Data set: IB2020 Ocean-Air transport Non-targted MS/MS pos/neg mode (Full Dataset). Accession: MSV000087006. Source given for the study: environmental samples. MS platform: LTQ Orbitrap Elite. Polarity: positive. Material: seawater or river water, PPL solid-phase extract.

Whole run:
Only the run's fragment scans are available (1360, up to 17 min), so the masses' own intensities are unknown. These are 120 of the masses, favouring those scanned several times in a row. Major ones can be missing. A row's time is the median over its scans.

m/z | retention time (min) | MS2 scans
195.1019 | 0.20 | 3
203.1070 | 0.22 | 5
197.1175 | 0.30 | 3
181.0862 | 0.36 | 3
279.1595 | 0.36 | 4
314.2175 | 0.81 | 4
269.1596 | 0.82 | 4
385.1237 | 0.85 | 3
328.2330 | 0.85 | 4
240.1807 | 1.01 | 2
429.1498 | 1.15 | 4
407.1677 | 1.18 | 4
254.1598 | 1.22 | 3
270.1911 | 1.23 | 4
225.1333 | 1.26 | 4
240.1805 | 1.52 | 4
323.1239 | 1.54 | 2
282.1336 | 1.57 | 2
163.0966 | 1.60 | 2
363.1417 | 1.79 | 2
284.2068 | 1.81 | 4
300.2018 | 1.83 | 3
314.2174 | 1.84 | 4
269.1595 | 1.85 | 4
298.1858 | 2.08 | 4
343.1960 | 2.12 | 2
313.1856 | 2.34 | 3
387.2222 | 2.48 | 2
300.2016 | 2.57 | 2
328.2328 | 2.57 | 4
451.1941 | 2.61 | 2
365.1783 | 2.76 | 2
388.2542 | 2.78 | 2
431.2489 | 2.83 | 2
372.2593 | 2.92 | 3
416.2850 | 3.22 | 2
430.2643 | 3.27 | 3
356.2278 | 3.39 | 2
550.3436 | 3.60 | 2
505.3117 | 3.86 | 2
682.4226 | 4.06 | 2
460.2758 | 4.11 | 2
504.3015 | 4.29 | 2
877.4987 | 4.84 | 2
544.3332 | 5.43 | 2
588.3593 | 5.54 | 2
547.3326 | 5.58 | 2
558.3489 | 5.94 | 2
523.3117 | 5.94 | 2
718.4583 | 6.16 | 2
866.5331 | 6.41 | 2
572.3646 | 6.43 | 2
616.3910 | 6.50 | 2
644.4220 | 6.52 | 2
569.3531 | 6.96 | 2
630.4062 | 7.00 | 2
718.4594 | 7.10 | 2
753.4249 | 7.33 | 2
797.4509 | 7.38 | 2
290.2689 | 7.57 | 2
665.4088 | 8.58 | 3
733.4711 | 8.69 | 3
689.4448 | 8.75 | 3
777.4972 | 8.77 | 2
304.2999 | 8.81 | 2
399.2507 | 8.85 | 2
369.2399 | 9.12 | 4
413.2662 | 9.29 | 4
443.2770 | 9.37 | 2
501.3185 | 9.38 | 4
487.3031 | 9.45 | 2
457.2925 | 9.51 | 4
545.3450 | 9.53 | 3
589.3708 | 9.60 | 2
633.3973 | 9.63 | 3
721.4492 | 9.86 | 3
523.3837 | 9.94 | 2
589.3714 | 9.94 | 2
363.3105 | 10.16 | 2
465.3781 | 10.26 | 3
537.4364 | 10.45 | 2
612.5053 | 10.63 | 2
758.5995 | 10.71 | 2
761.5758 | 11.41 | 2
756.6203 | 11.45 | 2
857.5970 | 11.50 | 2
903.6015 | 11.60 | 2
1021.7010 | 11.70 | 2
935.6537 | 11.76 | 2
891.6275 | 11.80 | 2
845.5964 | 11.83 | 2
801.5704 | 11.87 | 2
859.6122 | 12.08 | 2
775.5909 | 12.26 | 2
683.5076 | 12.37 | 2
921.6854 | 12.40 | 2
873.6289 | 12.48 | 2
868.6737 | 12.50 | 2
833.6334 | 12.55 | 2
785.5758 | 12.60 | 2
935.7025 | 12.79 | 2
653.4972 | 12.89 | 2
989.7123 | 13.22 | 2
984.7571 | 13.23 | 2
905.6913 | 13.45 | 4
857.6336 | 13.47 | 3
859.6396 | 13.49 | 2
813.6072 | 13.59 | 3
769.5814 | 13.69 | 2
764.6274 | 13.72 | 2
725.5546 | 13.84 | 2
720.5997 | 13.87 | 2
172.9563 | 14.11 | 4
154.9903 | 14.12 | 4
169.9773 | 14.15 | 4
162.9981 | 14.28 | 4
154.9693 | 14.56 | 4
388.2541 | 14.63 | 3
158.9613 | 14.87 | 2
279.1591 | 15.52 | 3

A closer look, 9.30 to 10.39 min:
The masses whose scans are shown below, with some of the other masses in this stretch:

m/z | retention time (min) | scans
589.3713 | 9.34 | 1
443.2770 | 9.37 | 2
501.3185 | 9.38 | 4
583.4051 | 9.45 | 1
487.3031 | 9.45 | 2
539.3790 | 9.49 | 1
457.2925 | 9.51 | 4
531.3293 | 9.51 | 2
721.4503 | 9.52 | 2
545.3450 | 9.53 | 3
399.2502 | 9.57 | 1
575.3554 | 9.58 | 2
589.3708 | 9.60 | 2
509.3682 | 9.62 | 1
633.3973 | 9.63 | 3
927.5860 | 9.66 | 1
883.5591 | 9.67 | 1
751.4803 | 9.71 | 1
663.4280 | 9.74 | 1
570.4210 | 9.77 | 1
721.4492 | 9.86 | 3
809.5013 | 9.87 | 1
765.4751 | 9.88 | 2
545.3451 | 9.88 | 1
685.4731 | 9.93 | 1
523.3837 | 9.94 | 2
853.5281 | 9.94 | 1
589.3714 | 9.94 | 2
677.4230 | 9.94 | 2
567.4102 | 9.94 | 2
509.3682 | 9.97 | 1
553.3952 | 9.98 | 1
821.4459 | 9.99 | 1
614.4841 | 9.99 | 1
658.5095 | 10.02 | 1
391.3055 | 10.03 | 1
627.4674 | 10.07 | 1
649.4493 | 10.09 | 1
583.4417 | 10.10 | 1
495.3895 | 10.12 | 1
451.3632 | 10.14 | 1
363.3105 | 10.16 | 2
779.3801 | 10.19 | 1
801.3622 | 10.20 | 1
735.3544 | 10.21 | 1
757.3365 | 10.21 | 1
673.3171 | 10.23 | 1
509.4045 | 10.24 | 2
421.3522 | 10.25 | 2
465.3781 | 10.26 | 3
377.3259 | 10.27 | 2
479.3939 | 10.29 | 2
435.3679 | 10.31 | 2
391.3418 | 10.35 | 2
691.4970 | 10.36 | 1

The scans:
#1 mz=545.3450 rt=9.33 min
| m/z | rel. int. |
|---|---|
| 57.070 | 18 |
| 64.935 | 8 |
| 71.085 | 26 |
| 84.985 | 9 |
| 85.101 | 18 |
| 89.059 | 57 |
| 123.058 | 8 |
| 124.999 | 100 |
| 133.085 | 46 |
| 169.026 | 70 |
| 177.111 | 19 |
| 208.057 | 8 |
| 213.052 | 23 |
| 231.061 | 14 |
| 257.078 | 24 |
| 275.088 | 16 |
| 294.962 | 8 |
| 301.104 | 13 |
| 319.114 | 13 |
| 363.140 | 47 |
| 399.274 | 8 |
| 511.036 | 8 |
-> Likely formula C25H53O10P ([M+H]+, ion C25H54O10P+). Class: Organic phosphoric acids and derivatives.
Annotated peaks: 57.070 = C4H9+ | 71.085 = C5H11+ | 85.101 = C6H13+ | 89.059 = C4H9O2+ | 124.999 = C2H6O4P+ | 169.026 = C4H10O5P+ | 213.052 = C6H14O6P+ | 231.061 = C6H16O7P+ | 257.078 = C8H18O7P+ | 275.088 = C8H20O8P+ | 301.104 = C10H22O8P+ | 319.114 = C10H24O9P+ | 363.140 = C12H28O10P+
Possible structures for C25H53O10P [M+H]+ (probability): 0.18 CCCCCCCCCCCCCOCCOCCOCCOCCOCCOCCOP(=O)(O)O | 0.08 CC(C)CCCCCCCCCCOCCOCCOCCOCCOCCOCCOP(=O)(O)O | 0.74 other

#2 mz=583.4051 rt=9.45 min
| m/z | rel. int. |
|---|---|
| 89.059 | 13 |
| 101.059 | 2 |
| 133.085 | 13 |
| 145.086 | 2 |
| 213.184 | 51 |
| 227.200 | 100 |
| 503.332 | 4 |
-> Likely formula C29H58O11 ([M+H]+, ion C29H59O11+).
Annotated peaks: 89.059 = C4H9O2+ | 213.184 = C13H25O2+ | 227.200 = C14H27O2+
Possible structures for C29H58O11 [M+H]+ (probability): 0.13 CCCCCCCCCCCC(=O)OCCOCCOCCOCC(O)COCCOCCOCCOCCO (in silico) | 0.04 CCCCCCCCCCCC(=O)OCCOC(COCCOCCO)COCCOCCOCCOCCO (in silico) | 0.83 other

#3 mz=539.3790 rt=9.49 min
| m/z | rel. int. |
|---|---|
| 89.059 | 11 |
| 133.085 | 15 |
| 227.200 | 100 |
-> Best ion formula, uncertain: C27H55O10+. Class: Glycerolipids.
Annotated peaks: 89.059 = C4H9O2+ | 227.200 = C14H27O2+

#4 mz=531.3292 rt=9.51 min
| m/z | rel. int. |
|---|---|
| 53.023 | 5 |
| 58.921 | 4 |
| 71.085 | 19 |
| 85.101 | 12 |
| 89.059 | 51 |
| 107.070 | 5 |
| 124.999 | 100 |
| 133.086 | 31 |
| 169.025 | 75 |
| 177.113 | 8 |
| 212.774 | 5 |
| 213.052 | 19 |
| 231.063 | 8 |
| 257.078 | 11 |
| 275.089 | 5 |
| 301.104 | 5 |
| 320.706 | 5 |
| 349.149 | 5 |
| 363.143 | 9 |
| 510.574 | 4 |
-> Likely formula C24H51O10P ([M+H]+, ion C24H52O10P+). Class: Organic phosphoric acids and derivatives.
Annotated peaks: 71.085 = C5H11+ | 85.101 = C6H13+ | 89.059 = C4H9O2+ | 107.070 = C4H11O3+ | 124.999 = C2H6O4P+ | 169.025 = C4H10O5P+ | 213.052 = C6H14O6P+ | 231.063 = C6H16O7P+ | 257.078 = C8H18O7P+ | 275.089 = C8H20O8P+ | 301.104 = C10H22O8P+
Possible structures for C24H51O10P [M+H]+ (probability): 0.21 CCCCCCCCCCCCOCCOCCOCCOCCOCCOCCOP(=O)(O)O (in silico) | 0.79 other

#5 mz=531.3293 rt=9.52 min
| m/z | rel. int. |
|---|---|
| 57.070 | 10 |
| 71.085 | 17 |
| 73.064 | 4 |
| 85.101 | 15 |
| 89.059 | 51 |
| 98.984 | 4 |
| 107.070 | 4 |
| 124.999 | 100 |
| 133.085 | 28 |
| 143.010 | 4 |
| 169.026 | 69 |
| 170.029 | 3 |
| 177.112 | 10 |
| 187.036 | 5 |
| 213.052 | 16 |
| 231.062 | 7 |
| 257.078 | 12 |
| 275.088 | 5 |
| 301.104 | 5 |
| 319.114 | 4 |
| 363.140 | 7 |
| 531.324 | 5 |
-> Likely formula C24H51O10P ([M+H]+, ion C24H52O10P+). Class: Organic phosphoric acids and derivatives.
Annotated peaks: 57.070 = C4H9+ | 71.085 = C5H11+ | 85.101 = C6H13+ | 89.059 = C4H9O2+ | 124.999 = C2H6O4P+ | 143.010 = C2H8O5P+ | 169.026 = C4H10O5P+ | 187.036 = C4H12O6P+ | 213.052 = C6H14O6P+ | 231.062 = C6H16O7P+ | 257.078 = C8H18O7P+ | 275.088 = C8H20O8P+ | 301.104 = C10H22O8P+ | 319.114 = C10H24O9P+ | 363.140 = C12H28O10P+ | 531.324 = C24H52O10P+ (precursor)
Possible structures for C24H51O10P [M+H]+ (probability): 0.21 CCCCCCCCCCCCOCCOCCOCCOCCOCCOCCOP(=O)(O)O (in silico) | 0.79 other

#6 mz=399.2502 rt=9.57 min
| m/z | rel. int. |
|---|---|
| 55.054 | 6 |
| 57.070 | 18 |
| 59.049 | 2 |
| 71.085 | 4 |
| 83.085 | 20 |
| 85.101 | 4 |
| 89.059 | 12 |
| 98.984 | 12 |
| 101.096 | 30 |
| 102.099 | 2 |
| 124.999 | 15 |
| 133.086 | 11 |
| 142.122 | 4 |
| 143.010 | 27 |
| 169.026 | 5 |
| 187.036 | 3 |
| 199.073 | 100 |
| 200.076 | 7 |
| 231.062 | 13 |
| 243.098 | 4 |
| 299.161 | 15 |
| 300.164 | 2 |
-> Tentative: Tri(butoxyethyl)phosphate (C18H39O7P, [M+H]+), CCCCOCCOP(=O)(OCCOCCCC)OCCOCCCC, or a close isomer. (Organic acids and derivatives > Organic phosphoric acids and derivatives).
Annotated peaks: 57.070 = C4H9+ | 59.049 = C3H7O+ | 83.085 = C6H11+ | 98.984 = H4O4P+ | 101.096 = C6H13O+ | 124.999 = C2H6O4P+ | 143.010 = C2H8O5P+ | 199.073 = C6H16O5P+ | 243.098 = C8H20O6P+ | 299.161 = C12H28O6P+

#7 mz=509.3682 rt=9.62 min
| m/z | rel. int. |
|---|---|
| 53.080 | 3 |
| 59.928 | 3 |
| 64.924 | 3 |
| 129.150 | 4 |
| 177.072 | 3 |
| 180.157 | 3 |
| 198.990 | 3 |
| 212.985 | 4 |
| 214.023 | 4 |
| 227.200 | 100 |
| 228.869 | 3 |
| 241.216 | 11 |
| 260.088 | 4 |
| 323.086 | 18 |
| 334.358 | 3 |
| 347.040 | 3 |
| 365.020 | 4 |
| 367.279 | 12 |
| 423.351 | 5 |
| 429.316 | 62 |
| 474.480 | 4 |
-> Likely formula C26H52O9 ([M+H]+, ion C26H53O9+).
Annotated peaks: 227.200 = C14H27O2+ | 241.216 = C15H29O2+
Possible structures for C26H52O9 [M+H]+ (probability): 0.46 CCCCCCCCCCCC(=O)OCCOCCOCCOCCOCCOCCOCCO | 0.54 other

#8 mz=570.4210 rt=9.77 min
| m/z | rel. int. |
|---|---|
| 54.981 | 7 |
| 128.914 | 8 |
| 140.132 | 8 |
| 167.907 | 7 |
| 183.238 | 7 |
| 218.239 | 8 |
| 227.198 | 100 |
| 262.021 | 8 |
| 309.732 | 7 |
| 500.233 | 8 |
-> Likely formula C28H56O10 ([M+NH4]+, ion C28H60NO10+). Much of the strong signal is not assigned to this ion.

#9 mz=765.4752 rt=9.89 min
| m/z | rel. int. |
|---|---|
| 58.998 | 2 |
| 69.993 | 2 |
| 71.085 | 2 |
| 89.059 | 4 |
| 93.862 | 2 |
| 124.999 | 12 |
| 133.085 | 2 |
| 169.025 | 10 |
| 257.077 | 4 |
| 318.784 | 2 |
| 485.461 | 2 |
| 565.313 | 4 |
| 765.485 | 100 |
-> Fragments with one fitting formula: 89.059 C4H9O2+, 71.085 C5H11+. Commonly read as 89.059 (polyethylene glycol unit), though other structures fit.

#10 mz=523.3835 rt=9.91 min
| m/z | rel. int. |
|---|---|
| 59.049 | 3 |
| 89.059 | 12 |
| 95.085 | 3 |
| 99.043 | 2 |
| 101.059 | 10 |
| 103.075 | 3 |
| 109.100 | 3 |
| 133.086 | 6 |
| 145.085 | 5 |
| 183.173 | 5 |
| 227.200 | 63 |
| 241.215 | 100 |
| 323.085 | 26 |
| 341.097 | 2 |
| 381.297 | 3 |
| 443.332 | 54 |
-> Likely formula C27H54O9 ([M+H]+, ion C27H55O9+).
Annotated peaks: 89.059 = C4H9O2+ | 101.059 = C5H9O2+ | 145.085 = C7H13O3+ | 183.173 = C12H23O+ | 227.200 = C14H27O2+ | 241.215 = C15H29O2+
Possible structures for C27H54O9 [M+H]+ (probability): 0.27 CCCCCCCCCCCC(=O)OCCOCCOCCOCCOCCOCCOCCOC | 0.73 other

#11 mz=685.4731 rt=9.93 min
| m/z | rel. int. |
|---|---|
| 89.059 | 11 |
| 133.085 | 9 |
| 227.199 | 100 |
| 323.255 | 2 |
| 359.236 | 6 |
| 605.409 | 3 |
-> [M+H]+ of C34H68O13; probably CCCCCCCCCCCC(=O)OCCOCCOCCOCCOCCOCCOCCOCCOCCOCCOCCO or a near isomer.
Annotated peaks: 89.059 = C4H9O2+ | 227.199 = C14H27O2+ | 359.236 = C26H31O+

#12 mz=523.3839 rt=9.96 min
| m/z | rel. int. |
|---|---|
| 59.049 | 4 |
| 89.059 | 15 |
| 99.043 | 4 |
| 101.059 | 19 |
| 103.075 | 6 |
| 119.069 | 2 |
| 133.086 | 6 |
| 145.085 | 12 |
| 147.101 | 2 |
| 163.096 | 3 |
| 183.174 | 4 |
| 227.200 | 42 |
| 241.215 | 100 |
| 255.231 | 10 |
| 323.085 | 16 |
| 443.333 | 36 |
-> Likely formula C27H54O9 ([M+H]+, ion C27H55O9+).
Annotated peaks: 89.059 = C4H9O2+ | 101.059 = C5H9O2+ | 103.075 = C5H11O2+ | 145.085 = C7H13O3+ | 227.200 = C14H27O2+ | 241.215 = C15H29O2+ | 255.231 = C16H31O2+
Possible structures for C27H54O9 [M+H]+ (probability): 0.27 CCCCCCCCCCCC(=O)OCCOCCOCCOCCOCCOCCOCCOC | 0.73 other

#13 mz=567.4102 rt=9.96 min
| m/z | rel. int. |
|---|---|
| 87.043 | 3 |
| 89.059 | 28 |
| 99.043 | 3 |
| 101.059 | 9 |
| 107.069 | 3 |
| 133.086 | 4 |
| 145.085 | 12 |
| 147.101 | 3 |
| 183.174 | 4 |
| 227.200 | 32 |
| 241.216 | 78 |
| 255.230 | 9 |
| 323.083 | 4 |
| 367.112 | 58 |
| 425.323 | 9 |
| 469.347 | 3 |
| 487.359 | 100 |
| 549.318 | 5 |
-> Best ion formula, uncertain: C29H59O10+.

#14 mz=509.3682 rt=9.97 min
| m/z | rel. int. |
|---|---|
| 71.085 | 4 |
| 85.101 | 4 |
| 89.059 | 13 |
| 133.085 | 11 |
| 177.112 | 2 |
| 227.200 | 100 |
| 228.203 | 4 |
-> [M+H]+ of C26H52O9; a weak lead is CCCCCCCCCCCC(=O)OCCOCCOCCOCCOCCOCCOCCO or something close to it.
Annotated peaks: 89.059 = C4H9O2+ | 227.200 = C14H27O2+

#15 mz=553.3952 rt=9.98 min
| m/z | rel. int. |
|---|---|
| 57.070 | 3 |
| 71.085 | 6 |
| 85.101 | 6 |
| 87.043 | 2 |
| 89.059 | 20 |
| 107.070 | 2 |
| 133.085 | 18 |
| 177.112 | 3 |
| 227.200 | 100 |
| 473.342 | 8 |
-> Likely formula C28H56O10 ([M+H]+, ion C28H57O10+).
Annotated peaks: 71.085 = C5H11+ | 85.101 = C6H13+ | 89.059 = C4H9O2+ | 227.200 = C14H27O2+
Possible structures for C28H56O10 [M+H]+ (probability): 0.46 CCCCCCCCCCCC(=O)OCCOCCOCCOCCOCCOCCOCCOCCO | 0.54 other

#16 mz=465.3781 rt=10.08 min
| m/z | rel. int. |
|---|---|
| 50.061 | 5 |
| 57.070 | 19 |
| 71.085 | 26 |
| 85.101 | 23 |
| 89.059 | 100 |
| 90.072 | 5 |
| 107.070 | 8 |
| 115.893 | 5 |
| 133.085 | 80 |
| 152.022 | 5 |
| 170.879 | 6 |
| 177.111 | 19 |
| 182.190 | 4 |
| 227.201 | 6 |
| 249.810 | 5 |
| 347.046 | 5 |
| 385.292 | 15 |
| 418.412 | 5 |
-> Likely formula C25H52O7 ([M+H]+, ion C25H53O7+). Class: Organooxygen compounds.
Annotated peaks: 57.070 = C4H9+ | 71.085 = C5H11+ | 85.101 = C6H13+ | 107.070 = C4H11O3+ | 227.201 = C14H27O2+

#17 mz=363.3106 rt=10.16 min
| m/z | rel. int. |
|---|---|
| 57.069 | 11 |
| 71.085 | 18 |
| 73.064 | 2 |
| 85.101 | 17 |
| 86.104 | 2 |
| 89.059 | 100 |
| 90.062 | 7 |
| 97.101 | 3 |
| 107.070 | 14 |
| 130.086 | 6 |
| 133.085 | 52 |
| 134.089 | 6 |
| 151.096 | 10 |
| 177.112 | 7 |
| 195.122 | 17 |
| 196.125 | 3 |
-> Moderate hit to 3,6,9,12-Tetraoxatetracosan-1-ol, CCCCCCCCCCCCOCCOCCOCCOCCO; C20H42O5 as [M+H]+. The formula is firmer than the structure. The spectrum does not place double bonds or branches.
Annotated peaks: 57.069 = C4H9+ | 71.085 = C5H11+ | 73.064 = C4H9O+ | 85.101 = C6H13+ | 97.101 = C7H13+ | 107.070 = C4H11O3+ | 151.096 = C6H15O4+ | 195.122 = C8H19O5+

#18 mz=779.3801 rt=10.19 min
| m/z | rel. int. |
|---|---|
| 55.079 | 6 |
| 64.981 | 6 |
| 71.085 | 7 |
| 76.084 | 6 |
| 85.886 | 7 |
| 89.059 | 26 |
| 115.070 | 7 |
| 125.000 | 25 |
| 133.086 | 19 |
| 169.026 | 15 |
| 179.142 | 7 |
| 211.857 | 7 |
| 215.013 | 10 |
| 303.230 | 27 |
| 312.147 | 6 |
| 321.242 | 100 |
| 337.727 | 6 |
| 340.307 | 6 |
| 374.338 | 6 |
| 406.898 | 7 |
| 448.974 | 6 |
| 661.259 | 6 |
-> Fragments with one fitting formula: 89.059 C4H9O2+, 71.085 C5H11+. Commonly read as 89.059 (polyethylene glycol unit), though other structures fit.

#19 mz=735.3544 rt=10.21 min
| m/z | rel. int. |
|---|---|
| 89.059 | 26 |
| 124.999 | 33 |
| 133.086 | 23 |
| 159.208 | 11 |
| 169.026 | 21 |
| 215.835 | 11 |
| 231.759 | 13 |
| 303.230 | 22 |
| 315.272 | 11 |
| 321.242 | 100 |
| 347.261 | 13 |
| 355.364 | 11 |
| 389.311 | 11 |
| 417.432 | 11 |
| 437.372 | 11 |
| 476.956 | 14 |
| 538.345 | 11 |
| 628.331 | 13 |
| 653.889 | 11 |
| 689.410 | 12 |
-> Fragments with one fitting formula: 89.059 C4H9O2+. Commonly read as 89.059 (polyethylene glycol unit), though other structures fit.

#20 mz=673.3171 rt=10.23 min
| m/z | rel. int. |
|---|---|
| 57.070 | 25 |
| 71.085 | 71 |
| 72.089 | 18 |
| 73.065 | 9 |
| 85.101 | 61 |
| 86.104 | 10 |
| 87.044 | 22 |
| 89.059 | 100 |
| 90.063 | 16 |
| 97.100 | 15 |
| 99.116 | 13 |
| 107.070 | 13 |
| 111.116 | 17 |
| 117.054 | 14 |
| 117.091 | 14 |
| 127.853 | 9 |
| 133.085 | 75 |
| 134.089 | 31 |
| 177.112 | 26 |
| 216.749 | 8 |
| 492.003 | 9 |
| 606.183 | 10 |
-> Fragments with one fitting formula: 117.091 C6H13O2+, 117.054 C5H9O3+, 111.116 C8H15+, 107.070 C4H11O3+, 97.100 C7H13+, 89.059 C4H9O2+, 87.044 C4H7O2+, 85.101 C6H13+, 73.065 C4H9O+, 71.085 C5H11+, 57.070 C4H9+. Commonly read as 89.059 (polyethylene glycol unit), though other structures fit.

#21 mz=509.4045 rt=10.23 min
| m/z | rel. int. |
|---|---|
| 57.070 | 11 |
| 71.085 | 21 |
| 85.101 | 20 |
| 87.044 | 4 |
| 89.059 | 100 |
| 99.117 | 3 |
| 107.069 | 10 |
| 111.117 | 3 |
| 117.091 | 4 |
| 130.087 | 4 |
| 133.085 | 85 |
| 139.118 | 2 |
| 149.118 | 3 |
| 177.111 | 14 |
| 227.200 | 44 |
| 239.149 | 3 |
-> Ion formula C27H57O8+; adduct and structure open. Class: Organooxygen compounds.
Annotated peaks: 57.070 = C4H9+ | 71.085 = C5H11+ | 85.101 = C6H13+ | 107.069 = C4H11O3+ | 227.200 = C14H27O2+

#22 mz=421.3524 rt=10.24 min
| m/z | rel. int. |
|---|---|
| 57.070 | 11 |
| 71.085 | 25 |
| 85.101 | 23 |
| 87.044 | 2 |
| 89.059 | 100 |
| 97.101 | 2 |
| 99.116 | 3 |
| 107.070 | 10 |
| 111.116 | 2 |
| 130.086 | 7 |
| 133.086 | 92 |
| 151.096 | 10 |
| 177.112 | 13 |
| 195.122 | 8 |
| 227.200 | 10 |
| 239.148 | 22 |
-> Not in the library, but it fragments like Laureth-5 (CCCCCCCCCCCCOCCOCCOCCOCCOCCO) offset by +14.0157 = +CH2. Ion C23H49O6+, neutral C23H48O6. Suggests one more CH2 (methylated form or homolog). Treat the relationship as a lead only.
Annotated peaks: 57.070 = C4H9+ | 71.085 = C5H11+ | 85.101 = C6H13+ | 87.044 = C4H7O2+ | 97.101 = C7H13+ | 99.116 = C7H15+ | 111.116 = C8H15+ | 151.096 = C6H15O4+ | 195.122 = C8H19O5+ | 239.148 = C10H23O6+

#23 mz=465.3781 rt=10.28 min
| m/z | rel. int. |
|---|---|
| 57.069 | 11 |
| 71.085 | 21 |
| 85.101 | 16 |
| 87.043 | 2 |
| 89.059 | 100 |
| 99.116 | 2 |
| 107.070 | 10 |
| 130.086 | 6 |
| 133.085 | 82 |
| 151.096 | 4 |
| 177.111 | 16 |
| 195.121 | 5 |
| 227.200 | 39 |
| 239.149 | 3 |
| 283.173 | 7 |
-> Likely formula C25H52O7 ([M+H]+, ion C25H53O7+). Class: Organooxygen compounds.
Annotated peaks: 57.069 = C4H9+ | 71.085 = C5H11+ | 85.101 = C6H13+ | 107.070 = C4H11O3+ | 195.121 = C8H19O5+ | 227.200 = C14H27O2+
Possible structures for C25H52O7 [M+H]+ (probability): 0.18 CCCCCCCCCCCCCOCCOCCOCCOCCOCCOCCO | 0.09 CCCCCCCCCCCC(C)OCCOCCOCCOCCOCCOCCO (in silico) | 0.73 other

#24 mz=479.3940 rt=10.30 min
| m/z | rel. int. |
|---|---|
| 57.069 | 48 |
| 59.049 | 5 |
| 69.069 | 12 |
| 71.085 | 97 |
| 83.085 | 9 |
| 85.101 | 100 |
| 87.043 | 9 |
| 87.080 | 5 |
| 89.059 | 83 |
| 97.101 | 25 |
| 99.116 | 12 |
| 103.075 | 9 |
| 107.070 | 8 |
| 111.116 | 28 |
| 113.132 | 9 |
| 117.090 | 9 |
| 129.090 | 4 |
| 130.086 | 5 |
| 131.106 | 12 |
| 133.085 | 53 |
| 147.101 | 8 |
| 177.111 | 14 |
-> [M+H]+ of C26H54O7; a weak lead is 3,6,9,12,15,18-Hexaoxadotriacontan-1-ol, CCCCCCCCCCCCCCOCCOCCOCCOCCOCCOCCO or something close to it.
Annotated peaks: 57.069 = C4H9+ | 59.049 = C3H7O+ | 69.069 = C5H9+ | 71.085 = C5H11+ | 83.085 = C6H11+ | 85.101 = C6H13+ | 87.043 = C4H7O2+ | 87.080 = C5H11O+ | 97.101 = C7H13+ | 99.116 = C7H15+ | 103.075 = C5H11O2+ | 107.070 = C4H11O3+ | 111.116 = C8H15+ | 113.132 = C8H17+ | 117.090 = C6H13O2+ | 129.090 = C7H13O2+ | 131.106 = C7H15O2+ | 147.101 = C7H15O3+

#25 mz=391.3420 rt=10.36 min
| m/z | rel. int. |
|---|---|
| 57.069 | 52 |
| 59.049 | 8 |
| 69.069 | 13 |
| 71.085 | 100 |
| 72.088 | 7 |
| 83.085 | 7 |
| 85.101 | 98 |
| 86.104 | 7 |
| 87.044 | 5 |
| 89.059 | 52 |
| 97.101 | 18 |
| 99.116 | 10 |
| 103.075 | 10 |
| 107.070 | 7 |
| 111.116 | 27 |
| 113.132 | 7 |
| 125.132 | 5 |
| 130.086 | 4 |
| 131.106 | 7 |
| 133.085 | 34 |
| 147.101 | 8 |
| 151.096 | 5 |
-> Likely formula C22H46O5 ([M+H]+, ion C22H47O5+). Class: Organooxygen compounds.
Annotated peaks: 57.069 = C4H9+ | 59.049 = C3H7O+ | 69.069 = C5H9+ | 71.085 = C5H11+ | 83.085 = C6H11+ | 85.101 = C6H13+ | 87.044 = C4H7O2+ | 97.101 = C7H13+ | 99.116 = C7H15+ | 103.075 = C5H11O2+ | 107.070 = C4H11O3+ | 111.116 = C8H15+ | 113.132 = C8H17+ | 125.132 = C9H17+ | 131.106 = C7H15O2+ | 147.101 = C7H15O3+ | 151.096 = C6H15O4+
Possible structures for C22H46O5 [M+H]+ (probability): 0.16 2-[2-[2-(2-tetradecoxyethoxy)ethoxy]ethoxy]ethanol, CCCCCCCCCCCCCCOCCOCCOCCOCCO | 0.03 CCCCCCCCCCCCCOCC(C)OCCOCCOCCO (in silico) | 0.81 other

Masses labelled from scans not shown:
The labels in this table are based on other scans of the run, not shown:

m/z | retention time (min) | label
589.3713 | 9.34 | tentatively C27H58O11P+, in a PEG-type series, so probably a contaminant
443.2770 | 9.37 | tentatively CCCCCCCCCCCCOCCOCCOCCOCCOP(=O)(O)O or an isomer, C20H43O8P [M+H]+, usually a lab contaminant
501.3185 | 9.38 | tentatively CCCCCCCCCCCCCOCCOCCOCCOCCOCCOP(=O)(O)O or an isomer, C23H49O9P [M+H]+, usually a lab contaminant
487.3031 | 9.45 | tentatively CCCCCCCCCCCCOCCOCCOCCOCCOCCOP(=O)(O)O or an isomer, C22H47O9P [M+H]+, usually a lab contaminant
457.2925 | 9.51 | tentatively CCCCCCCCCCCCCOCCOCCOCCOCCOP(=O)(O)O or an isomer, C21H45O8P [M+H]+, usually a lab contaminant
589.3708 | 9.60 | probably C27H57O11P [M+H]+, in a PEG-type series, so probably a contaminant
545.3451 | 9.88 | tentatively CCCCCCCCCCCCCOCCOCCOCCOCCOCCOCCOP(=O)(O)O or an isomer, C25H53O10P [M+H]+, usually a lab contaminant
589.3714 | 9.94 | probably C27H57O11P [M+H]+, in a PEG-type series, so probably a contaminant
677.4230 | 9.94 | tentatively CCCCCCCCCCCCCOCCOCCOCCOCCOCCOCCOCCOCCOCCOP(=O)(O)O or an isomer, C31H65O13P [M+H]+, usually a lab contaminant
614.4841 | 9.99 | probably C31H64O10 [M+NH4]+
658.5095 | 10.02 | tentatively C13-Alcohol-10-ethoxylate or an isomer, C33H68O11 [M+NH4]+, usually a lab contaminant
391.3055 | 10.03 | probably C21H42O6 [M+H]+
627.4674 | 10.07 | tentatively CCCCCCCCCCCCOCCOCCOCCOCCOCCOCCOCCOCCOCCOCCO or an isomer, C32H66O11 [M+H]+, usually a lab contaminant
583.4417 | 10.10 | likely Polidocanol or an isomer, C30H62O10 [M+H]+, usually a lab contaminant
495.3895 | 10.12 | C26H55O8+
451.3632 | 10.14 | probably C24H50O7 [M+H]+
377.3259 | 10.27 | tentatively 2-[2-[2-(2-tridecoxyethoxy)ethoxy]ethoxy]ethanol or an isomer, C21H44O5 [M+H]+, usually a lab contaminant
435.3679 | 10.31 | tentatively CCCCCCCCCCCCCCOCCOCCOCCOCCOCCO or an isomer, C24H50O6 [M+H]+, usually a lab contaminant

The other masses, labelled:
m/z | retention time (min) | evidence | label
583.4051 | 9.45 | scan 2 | probably C29H58O11 [M+H]+
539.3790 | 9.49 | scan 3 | tentatively C27H55O10+
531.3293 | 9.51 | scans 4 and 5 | probably C24H51O10P [M+H]+, in a PEG-type series, so probably a contaminant
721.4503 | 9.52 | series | likely an ethoxylated polymer, one of a series 44.026 Da apart in neutral mass
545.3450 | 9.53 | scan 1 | probably C25H53O10P [M+H]+, in a PEG-type series, so probably a contaminant
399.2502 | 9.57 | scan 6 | tentatively Tri(butoxyethyl)phosphate or an isomer, C18H39O7P [M+H]+, usually a lab contaminant
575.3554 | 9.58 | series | likely an ethoxylated polymer, one of a series 44.026 Da apart in neutral mass
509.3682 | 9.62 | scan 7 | probably C26H52O9 [M+H]+
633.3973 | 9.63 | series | likely an ethoxylated polymer, one of a series 44.026 Da apart in neutral mass
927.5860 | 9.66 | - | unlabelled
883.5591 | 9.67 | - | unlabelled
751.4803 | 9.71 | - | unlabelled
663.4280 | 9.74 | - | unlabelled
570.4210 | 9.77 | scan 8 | probably C28H56O10 [M+NH4]+ (the spectrum may be mixed)
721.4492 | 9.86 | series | likely an ethoxylated polymer, one of a series 44.026 Da apart in neutral mass
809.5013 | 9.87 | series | likely an ethoxylated polymer, one of a series 44.026 Da apart in neutral mass
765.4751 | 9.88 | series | likely an ethoxylated polymer, one of a series 44.026 Da apart in neutral mass
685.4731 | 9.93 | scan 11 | likely CCCCCCCCCCCC(=O)OCCOCCOCCOCCOCCOCCOCCOCCOCCOCCOCCO or an isomer, C34H68O13 [M+H]+, usually a lab contaminant
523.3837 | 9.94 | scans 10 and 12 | probably C27H54O9 [M+H]+
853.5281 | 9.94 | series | likely an ethoxylated polymer, one of a series 44.026 Da apart in neutral mass
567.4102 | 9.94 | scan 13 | tentatively C29H59O10+
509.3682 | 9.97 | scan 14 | tentatively CCCCCCCCCCCC(=O)OCCOCCOCCOCCOCCOCCOCCO or an isomer, C26H52O9 [M+H]+, usually a lab contaminant
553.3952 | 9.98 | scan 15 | probably C28H56O10 [M+H]+
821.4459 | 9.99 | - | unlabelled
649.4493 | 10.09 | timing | probably [M+Na]+ of the molecule that gives 627.4674 (tentatively CCCCCCCCCCCCOCCOCCOCCOCCOCCOCCOCCOCCOCCOCCO or an isomer), usually a lab contaminant
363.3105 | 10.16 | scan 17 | tentatively 3,6,9,12-Tetraoxatetracosan-1-ol or an isomer, C20H42O5 [M+H]+, usually a lab contaminant
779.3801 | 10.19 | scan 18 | unlabelled
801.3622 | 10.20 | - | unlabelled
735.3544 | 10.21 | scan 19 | unlabelled
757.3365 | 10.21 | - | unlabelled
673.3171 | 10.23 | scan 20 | unlabelled
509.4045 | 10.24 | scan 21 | C27H57O8+
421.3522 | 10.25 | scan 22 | C23H49O6+
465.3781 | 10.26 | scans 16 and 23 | probably C25H52O7 [M+H]+
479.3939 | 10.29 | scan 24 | tentatively 3,6,9,12,15,18-Hexaoxadotriacontan-1-ol or an isomer, C26H54O7 [M+H]+, usually a lab contaminant
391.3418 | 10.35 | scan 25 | probably C22H46O5 [M+H]+
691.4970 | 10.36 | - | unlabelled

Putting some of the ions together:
- At 10.07 min, 2 masses probably come from one molecule, tentatively CCCCCCCCCCCCOCCOCCOCCOCCOCCOCCOCCOCCOCCOCCO or an isomer (C32H66O11), usually a lab contaminant: 627.4674 [M+H]+ and 649.4493 [M+Na]+.